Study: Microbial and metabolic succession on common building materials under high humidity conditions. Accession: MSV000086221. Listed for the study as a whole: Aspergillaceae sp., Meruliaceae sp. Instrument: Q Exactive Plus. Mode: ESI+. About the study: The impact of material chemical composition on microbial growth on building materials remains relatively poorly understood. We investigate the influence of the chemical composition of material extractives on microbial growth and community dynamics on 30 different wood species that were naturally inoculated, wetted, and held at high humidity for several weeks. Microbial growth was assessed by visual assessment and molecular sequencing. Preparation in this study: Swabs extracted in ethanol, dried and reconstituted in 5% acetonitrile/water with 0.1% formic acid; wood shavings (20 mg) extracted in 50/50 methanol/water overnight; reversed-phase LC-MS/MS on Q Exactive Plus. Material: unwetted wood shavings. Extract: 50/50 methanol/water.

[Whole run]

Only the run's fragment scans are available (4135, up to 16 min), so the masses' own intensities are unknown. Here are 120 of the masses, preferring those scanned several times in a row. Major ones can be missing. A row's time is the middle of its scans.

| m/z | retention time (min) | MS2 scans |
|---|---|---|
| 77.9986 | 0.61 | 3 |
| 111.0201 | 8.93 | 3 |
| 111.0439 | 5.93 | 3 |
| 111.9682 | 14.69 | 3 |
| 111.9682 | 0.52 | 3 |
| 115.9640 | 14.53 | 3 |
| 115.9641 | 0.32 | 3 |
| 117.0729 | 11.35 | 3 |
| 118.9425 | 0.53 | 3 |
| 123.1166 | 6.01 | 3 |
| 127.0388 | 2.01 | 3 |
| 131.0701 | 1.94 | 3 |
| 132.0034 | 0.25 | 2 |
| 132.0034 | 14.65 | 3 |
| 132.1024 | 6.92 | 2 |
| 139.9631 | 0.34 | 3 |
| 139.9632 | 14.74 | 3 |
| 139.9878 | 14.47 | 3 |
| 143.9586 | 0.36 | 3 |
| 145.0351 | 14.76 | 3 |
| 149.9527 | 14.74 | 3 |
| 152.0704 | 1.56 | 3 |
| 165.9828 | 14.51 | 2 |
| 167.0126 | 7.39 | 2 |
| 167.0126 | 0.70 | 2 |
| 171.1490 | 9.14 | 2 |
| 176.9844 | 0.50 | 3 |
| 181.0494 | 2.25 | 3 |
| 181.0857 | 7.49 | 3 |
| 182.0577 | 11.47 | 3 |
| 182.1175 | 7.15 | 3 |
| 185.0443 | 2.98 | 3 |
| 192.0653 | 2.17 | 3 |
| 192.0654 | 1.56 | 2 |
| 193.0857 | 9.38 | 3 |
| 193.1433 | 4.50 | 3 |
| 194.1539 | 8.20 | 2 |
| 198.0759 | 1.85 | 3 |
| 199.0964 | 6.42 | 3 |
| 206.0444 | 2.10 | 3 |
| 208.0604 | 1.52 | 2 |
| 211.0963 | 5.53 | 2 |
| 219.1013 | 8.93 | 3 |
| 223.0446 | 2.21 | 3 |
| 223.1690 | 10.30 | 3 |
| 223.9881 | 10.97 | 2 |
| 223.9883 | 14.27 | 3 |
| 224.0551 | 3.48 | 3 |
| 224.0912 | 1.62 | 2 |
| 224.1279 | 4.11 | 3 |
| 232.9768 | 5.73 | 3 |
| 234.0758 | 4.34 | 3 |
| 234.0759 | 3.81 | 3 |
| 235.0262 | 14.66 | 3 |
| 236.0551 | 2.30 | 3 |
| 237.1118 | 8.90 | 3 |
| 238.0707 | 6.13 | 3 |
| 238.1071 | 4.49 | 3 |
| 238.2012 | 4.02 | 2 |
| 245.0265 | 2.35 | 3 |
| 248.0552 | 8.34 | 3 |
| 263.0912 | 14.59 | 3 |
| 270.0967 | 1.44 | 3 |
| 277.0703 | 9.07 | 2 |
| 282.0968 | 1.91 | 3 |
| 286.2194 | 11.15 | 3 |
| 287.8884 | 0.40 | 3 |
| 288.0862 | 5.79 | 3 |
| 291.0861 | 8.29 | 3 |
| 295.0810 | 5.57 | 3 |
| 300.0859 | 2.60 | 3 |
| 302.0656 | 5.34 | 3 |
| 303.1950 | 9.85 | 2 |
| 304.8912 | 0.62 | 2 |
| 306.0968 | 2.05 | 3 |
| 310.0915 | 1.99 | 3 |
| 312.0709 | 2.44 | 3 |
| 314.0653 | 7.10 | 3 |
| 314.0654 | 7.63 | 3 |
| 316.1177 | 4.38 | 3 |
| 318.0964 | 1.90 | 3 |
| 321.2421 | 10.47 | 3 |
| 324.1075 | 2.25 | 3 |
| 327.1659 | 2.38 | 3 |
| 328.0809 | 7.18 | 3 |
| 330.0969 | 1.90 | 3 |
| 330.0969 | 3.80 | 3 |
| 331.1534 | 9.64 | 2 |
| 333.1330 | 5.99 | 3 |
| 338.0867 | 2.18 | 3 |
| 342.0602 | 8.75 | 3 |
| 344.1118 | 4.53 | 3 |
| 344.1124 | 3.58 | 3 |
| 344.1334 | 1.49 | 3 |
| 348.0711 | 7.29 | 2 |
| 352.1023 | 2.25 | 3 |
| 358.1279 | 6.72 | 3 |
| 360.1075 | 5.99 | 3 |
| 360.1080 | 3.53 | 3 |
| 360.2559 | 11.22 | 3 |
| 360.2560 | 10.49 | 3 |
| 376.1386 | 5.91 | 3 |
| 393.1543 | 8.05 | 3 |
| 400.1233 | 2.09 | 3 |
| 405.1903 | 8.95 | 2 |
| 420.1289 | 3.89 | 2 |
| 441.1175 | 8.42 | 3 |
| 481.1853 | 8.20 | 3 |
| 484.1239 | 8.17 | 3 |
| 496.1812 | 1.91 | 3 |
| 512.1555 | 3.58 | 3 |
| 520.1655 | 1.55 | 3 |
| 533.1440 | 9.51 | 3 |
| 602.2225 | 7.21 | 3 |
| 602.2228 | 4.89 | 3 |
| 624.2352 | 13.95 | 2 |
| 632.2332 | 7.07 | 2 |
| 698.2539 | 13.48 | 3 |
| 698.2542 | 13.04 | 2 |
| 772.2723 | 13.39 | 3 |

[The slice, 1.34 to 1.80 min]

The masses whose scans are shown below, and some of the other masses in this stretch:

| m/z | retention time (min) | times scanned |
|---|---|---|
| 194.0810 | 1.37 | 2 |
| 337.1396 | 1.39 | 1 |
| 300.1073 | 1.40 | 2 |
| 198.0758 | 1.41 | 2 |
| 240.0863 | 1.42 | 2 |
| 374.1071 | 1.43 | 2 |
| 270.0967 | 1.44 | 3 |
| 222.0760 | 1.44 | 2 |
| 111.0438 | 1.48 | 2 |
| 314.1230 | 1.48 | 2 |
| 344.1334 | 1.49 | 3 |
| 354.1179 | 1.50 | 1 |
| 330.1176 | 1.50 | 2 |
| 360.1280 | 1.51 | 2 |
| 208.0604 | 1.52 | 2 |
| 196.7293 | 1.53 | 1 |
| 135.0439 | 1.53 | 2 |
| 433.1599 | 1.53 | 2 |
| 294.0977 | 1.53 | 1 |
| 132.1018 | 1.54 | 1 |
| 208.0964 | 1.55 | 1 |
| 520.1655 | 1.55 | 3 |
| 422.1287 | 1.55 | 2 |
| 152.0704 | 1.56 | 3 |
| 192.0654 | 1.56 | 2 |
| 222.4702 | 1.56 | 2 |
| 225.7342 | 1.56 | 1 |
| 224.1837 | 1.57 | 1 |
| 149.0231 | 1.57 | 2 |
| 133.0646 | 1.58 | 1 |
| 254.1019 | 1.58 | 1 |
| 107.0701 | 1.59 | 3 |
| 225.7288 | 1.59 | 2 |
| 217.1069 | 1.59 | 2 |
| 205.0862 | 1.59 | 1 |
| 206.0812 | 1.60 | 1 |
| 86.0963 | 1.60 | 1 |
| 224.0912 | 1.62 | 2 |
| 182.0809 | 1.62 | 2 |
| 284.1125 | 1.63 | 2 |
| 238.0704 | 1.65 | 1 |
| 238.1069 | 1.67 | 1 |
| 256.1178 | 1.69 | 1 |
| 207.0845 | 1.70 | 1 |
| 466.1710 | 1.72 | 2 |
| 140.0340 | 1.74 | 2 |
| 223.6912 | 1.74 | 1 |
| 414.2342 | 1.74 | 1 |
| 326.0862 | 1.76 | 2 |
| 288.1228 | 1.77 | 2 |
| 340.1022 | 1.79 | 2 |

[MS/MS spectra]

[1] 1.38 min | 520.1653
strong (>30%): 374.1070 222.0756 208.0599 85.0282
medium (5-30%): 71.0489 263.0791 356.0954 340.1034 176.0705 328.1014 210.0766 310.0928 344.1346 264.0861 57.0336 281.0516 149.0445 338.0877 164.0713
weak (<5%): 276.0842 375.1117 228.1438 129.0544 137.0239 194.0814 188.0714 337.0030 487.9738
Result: Ion formula probably C21H30NO14+.
Assigned peaks: 57.0336 C3H5O+; 71.0489 C4H7O+; 85.0282 C4H5O2+; 129.0544 C6H9O3+; 137.0239 C7H5O3+; 149.0445 C5H9O5+; 164.0713 C9H10NO2+; 176.0705 C10H10NO2+; 188.0714 C11H10NO2+; 194.0814 C10H12NO3+; 208.0599 C10H10NO4+; 210.0766 C10H12NO4+; 222.0756 C11H12NO4+; 263.0791 C13H13NO5+•; 264.0861 C13H14NO5+; 310.0928 C14H16NO7+; 328.1014 C14H18NO8+; 337.0030 C10H9O13+; 338.0877 C15H16NO8+; 340.1034 C15H18NO8+; 344.1346 C15H22NO8+; 374.1070 C15H20NO10+

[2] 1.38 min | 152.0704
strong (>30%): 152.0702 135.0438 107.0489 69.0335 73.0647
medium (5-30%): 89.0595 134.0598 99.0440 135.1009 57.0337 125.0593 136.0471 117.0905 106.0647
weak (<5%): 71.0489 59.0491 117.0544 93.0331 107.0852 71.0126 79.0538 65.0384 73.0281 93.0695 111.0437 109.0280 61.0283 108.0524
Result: Ion formula C8H10NO2+; adduct and structure open.
Assigned peaks: 57.0337 C3H5O+ loss of C5H5NO; 59.0491 C3H7O+ loss of C5H3NO; 69.0335 C4H5O+ loss of C4H5NO; 71.0126 C3H3O2+ loss of C5H7N; 71.0489 C4H7O+ loss of C4H3NO; 79.0538 C6H7+ loss of C2H3NO2; 93.0331 C6H5O+ loss of C2H5NO; 99.0440 C5H7O2+ loss of C3H3N; 106.0647 C7H8N+ loss of CH2O2; 107.0489 C7H7O+ loss of CH3NO; 125.0593 C7H9O2+ loss of HCN; 134.0598 C8H8NO+ loss of H2O; 135.0438 C8H7O2+ loss of NH3; 152.0702 C8H10NO2+ precursor

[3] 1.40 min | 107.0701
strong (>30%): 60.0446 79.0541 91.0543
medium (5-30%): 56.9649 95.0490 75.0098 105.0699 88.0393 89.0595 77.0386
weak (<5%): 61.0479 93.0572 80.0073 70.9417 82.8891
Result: Likely formula C4H10O3 ([M+H]+, ion C4H11O3+). Some main peaks are unassigned, so the spectrum may be mixed.

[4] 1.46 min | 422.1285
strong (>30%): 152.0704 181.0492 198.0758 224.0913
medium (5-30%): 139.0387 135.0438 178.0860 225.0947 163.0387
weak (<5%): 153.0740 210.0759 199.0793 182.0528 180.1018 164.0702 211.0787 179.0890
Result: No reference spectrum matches. No formula scored well. By mass alone: 152.0704 C8H10NO2+, 139.0387 C7H7O3+.

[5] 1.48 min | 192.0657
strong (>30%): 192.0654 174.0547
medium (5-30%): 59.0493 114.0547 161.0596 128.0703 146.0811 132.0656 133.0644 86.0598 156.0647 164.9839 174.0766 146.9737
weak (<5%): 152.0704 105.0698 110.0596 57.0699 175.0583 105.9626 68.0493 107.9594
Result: Likely formula C10H9NO3 ([M+H]+, ion C10H10NO3+).

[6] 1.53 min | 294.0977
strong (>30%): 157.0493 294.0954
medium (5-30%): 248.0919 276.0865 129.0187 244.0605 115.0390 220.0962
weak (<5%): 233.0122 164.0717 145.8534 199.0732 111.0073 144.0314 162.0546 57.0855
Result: Ion formula probably C14H16NO6+.
Assigned peaks: 111.0073 C5H3O3+; 115.0390 C5H7O3+; 129.0187 C5H5O4+; 157.0493 C7H9O4+; 220.0962 C12H14NO3+ loss of C2H2O3; 244.0605 C13H10NO4+; 248.0919 C13H14NO4+ loss of CH2O2; 276.0865 C14H14NO5+ loss of H2O; 294.0954 C14H16NO6+ precursor

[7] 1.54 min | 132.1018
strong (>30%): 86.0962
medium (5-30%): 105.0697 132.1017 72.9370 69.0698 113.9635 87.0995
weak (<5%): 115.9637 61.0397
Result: Likely formula C6H13NO2 ([M+H]+, ion C6H14NO2+). Likely class: Carboxylic acids and derivatives.
Assigned peaks: 69.0698 C5H9+ loss of CH5NO2; 86.0962 C5H12N+ loss of CH2O2; 132.1017 C6H14NO2+ precursor
Possible structures for C6H13NO2 [M+H]+ (probability): Leucine, CC(C)CC(N)C(=O)O, p=15%; Isoleucine, CCC(C)C(N)C(=O)O, p=4%; Norleucine, CCCCC(N)C(=O)O, p=4%; not listed, p=77%

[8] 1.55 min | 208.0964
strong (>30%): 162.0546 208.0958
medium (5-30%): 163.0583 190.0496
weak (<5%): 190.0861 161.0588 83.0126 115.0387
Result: Ion formula C11H14NO3+; adduct and structure open.
Assigned peaks: 161.0588 C10H9O2+ loss of CH5NO; 162.0546 C9H8NO2+ loss of C2H6O; 190.0861 C11H12NO2+ loss of H2O; 208.0958 C11H14NO3+ precursor

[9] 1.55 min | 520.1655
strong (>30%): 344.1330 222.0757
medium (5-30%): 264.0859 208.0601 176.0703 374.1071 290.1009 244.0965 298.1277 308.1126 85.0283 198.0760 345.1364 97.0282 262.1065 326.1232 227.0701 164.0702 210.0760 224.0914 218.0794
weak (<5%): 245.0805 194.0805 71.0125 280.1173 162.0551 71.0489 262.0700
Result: Ion formula C21H30NO14+; adduct and structure open.
Assigned peaks: 71.0125 C3H3O2+; 85.0283 C4H5O2+; 97.0282 C5H5O2+; 164.0702 C9H10NO2+; 176.0703 C10H10NO2+; 194.0805 C10H12NO3+; 198.0760 C9H12NO4+; 208.0601 C10H10NO4+; 210.0760 C10H12NO4+; 222.0757 C11H12NO4+; 224.0914 C11H14NO4+; 227.0701 C14H11O3+; 244.0965 C14H14NO3+; 245.0805 C14H13O4+; 262.1065 C14H16NO4+; 264.0859 C13H14NO5+; 290.1009 C15H16NO5+; 298.1277 C14H20NO6+; 308.1126 C15H18NO6+; 326.1232 C15H20NO7+; 344.1330 C15H22NO8+; 374.1071 C15H20NO10+

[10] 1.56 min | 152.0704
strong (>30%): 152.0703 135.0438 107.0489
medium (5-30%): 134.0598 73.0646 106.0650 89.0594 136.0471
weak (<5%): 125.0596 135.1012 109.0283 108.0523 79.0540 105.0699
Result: Ion formula C8H10NO2+; adduct and structure open. Possibly formed in the source.
Assigned peaks: 106.0650 C7H8N+ loss of CH2O2; 107.0489 C7H7O+ loss of CH3NO; 109.0283 C6H5O2+ loss of C2H5N; 125.0596 C7H9O2+ loss of HCN; 134.0598 C8H8NO+ loss of H2O; 135.0438 C8H7O2+ loss of NH3; 152.0703 C8H10NO2+ precursor

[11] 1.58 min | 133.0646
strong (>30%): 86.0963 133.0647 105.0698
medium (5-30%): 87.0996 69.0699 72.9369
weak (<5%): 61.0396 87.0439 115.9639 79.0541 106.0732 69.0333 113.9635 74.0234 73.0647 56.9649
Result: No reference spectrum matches. No formula scored well. Mass differences fit CO to 105.0698. By mass alone: 105.0698 C8H9+, 86.0963 C5H12N+, 69.0699 C5H9+. Possible markers: 86.0963 (leucine or isoleucine immonium).

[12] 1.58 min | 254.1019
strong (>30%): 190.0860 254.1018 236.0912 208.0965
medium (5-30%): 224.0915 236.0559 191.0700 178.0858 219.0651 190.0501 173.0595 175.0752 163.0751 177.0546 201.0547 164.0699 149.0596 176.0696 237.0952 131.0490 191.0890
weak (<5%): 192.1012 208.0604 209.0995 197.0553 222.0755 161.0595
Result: Likely formula C12H15NO5 ([M+H]+, ion C12H16NO5+).
Assigned peaks: 131.0490 C9H7O+; 149.0596 C9H9O2+; 163.0751 C10H11O2+ loss of C2H5NO3; 164.0699 C9H10NO2+ loss of C3H6O3; 173.0595 C11H9O2+; 175.0752 C11H11O2+ loss of CH5NO3; 176.0696 C10H10NO2+ loss of C2H6O3; 177.0546 C10H9O3+ loss of C2H7NO2; 178.0858 C10H12NO2+ loss of C2H4O3; 190.0501 C10H8NO3+; 190.0860 C11H12NO2+ loss of CH2O2 + H2O; 191.0700 C11H11O3+ loss of CH5NO2; 192.1012 C11H14NO2+ loss of CH2O3; 201.0547 C12H9O3+ loss of 2 H2O + NH3; 208.0604 C10H10NO4+ loss of C2H6O; 208.0965 C11H14NO3+ loss of CH2O2; 219.0651 C12H11O4+ loss of H2O + NH3; 224.0915 C11H14NO4+ loss of CH2O; 236.0912 C12H14NO4+ loss of H2O; 254.1018 C12H16NO5+ precursor

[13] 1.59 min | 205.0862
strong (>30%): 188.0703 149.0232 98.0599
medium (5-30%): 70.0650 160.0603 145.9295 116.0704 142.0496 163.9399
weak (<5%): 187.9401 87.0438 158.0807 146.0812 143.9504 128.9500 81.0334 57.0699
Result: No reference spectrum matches. No formula scored well. Mass differences fit C4H8 to 149.0232. By mass alone: 98.0599 C5H8NO+, 70.0650 C4H8N+. Possible markers: 70.0650 (proline immonium).

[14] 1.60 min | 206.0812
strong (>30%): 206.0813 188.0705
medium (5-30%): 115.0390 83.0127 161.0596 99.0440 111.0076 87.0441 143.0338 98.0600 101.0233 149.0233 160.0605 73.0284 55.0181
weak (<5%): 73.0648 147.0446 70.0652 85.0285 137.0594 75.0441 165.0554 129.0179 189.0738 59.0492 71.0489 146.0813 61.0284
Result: Ion formula C11H12NO3+; adduct and structure open.
Assigned peaks: 55.0181 C3H3O+; 59.0492 C3H7O+; 70.0652 C4H8N+; 71.0489 C4H7O+; 73.0284 C3H5O2+; 75.0441 C3H7O2+; 83.0127 C4H3O2+; 85.0285 C4H5O2+; 87.0441 C4H7O2+; 98.0600 C5H8NO+; 99.0440 C5H7O2+; 101.0233 C4H5O3+; 111.0076 C5H3O3+ loss of C6H9N; 115.0390 C5H7O3+ loss of C6H5N; 137.0594 C8H9O2+ loss of C3H3NO; 147.0446 C9H7O2+ loss of C2H5NO; 149.0233 C8H5O3+ loss of C3H7N; 161.0596 C10H9O2+ loss of CH3NO; 165.0554 C9H9O3+ loss of C2H3N; 188.0705 C11H10NO2+ loss of H2O; 206.0813 C11H12NO3+ precursor

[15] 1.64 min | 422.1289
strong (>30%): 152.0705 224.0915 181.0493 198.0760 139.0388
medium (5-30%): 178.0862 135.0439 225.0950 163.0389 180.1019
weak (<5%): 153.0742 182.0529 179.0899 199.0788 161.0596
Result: Ion formula probably C16H24NO12+. Another ion of the same compound would help confirm this.
Assigned peaks: 135.0439 C8H7O2+; 139.0388 C7H7O3+; 152.0705 C8H10NO2+; 163.0389 C9H7O3+; 178.0862 C10H12NO2+; 180.1019 C10H14NO2+; 181.0493 C9H9O4+; 198.0760 C9H12NO4+; 224.0915 C11H14NO4+

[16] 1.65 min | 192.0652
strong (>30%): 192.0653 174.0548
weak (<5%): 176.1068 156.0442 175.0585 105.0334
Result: Ion formula C10H10NO3+; adduct and structure open.
Assigned peaks: 156.0442 C10H6NO+ loss of 2 H2O; 174.0548 C10H8NO2+ loss of H2O; 192.0653 C10H10NO3+ precursor

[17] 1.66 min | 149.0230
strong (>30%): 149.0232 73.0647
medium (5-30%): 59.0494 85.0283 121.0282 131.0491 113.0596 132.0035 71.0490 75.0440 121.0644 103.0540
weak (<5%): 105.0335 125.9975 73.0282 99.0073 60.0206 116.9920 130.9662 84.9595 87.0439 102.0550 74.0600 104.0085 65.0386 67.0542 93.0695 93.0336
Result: Ion formula C8H5O3+; adduct and structure open. This scan alone may not settle the call.

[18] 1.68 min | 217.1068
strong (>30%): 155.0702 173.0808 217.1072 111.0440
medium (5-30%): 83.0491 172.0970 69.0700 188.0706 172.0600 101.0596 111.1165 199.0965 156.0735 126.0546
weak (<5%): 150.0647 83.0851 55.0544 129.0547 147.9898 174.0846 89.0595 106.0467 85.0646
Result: Tentatively Lactone G (AA-DEG), O=C1CCCCC(=O)OCCOCCO1 (C10H16O5, [M+H]+).
Assigned peaks: 69.0700 C5H9+; 83.0491 C5H7O+; 101.0596 C5H9O2+; 111.0440 C6H7O2+; 111.1165 C8H15+; 155.0702 C8H11O3+ loss of C2H6O2; 173.0808 C8H13O4+ loss of C2H4O; 199.0965 C10H15O4+ loss of H2O; 217.1072 C10H17O5+ precursor
Possible structures for C10H16O5 [M+H]+ (probability): Lactone G (AA-DEG), O=C1CCCCC(=O)OCCOCCO1, p=60%; not listed, p=40%

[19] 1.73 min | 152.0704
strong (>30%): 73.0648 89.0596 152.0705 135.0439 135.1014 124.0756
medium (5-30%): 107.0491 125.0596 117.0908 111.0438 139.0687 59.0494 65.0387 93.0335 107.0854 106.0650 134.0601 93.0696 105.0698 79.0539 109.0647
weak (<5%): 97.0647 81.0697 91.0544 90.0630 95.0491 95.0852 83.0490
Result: Ion formula C8H10NO2+; adduct and structure open.

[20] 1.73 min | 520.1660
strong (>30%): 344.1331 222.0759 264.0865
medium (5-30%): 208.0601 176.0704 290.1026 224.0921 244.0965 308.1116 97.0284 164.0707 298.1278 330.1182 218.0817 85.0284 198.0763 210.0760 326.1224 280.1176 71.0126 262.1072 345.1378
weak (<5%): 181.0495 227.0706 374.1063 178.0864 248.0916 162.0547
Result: Ion formula C21H30NO14+; adduct and structure open.
Assigned peaks: 71.0126 C3H3O2+; 85.0284 C4H5O2+; 97.0284 C5H5O2+; 164.0707 C9H10NO2+; 176.0704 C10H10NO2+; 198.0763 C9H12NO4+; 208.0601 C10H10NO4+; 210.0760 C10H12NO4+; 218.0817 C12H12NO3+; 222.0759 C11H12NO4+; 224.0921 C11H14NO4+; 244.0965 C14H14NO3+; 262.1072 C14H16NO4+; 264.0865 C13H14NO5+; 280.1176 C14H18NO5+; 290.1026 C15H16NO5+; 298.1278 C14H20NO6+; 308.1116 C15H18NO6+; 326.1224 C15H20NO7+; 330.1182 C14H20NO8+; 344.1331 C15H22NO8+

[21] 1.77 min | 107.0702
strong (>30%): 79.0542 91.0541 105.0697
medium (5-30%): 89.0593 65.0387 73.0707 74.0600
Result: Ion formula C4H11O3+; adduct and structure open. Some main peaks are unassigned, so the spectrum may be mixed.

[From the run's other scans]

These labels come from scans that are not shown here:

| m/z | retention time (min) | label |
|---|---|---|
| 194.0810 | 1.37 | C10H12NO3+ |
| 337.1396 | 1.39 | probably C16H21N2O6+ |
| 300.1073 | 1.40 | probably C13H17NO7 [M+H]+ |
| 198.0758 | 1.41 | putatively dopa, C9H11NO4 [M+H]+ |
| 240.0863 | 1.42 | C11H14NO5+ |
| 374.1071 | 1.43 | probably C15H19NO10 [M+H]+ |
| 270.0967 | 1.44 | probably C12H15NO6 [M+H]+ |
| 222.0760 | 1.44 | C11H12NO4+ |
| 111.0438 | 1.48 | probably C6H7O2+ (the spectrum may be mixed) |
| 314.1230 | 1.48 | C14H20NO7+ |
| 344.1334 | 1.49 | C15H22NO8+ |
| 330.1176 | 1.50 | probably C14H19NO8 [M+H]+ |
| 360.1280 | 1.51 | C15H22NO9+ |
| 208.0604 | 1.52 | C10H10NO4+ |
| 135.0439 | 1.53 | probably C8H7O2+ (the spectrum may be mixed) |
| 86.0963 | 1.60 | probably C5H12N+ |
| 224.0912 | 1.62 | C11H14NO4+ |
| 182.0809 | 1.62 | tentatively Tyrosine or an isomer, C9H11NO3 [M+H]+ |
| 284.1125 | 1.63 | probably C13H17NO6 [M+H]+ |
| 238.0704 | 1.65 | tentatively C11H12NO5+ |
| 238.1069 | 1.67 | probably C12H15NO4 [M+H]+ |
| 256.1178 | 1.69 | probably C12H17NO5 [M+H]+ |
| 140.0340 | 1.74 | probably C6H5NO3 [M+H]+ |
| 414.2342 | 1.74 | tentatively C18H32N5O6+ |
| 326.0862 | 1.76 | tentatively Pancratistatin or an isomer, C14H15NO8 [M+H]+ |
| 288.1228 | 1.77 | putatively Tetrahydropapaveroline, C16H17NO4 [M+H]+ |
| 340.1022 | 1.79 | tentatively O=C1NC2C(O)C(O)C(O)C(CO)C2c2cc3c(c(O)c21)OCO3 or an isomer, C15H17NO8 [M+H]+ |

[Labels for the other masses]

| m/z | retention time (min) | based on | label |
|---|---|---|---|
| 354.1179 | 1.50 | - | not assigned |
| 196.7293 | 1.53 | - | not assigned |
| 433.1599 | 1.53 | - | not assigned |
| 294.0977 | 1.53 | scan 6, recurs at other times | tentatively C14H16NO6+ (perhaps background, or a peak's tail) |
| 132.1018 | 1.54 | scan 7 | probably C6H13NO2 [M+H]+ |
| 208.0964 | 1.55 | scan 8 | C11H14NO3+ |
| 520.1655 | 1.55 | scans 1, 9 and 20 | tentatively C21H30NO14+ |
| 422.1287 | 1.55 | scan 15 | tentatively C16H24NO12+ |
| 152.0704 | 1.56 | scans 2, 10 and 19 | C8H10NO2+ |
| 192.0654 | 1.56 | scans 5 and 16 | probably C10H9NO3 [M+H]+ |
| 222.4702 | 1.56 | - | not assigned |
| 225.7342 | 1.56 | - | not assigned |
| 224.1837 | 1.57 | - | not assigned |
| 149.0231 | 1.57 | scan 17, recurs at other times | probably C8H5O3+ (perhaps background, or a peak's tail) |
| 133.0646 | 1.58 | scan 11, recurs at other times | not assigned (perhaps background, or a peak's tail) |
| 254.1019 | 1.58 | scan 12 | probably C12H15NO5 [M+H]+ |
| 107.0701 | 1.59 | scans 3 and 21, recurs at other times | probably C4H10O3 [M+H]+ (the spectrum may be mixed) (perhaps background, or a peak's tail) |
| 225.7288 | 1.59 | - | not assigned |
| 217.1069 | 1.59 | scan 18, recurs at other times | tentatively Lactone G (AA-DEG), C10H16O5 [M+H]+, usually a lab contaminant (perhaps background, or a peak's tail) |
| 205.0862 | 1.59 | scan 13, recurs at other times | not assigned (perhaps background, or a peak's tail) |
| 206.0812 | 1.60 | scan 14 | C11H12NO3+ |
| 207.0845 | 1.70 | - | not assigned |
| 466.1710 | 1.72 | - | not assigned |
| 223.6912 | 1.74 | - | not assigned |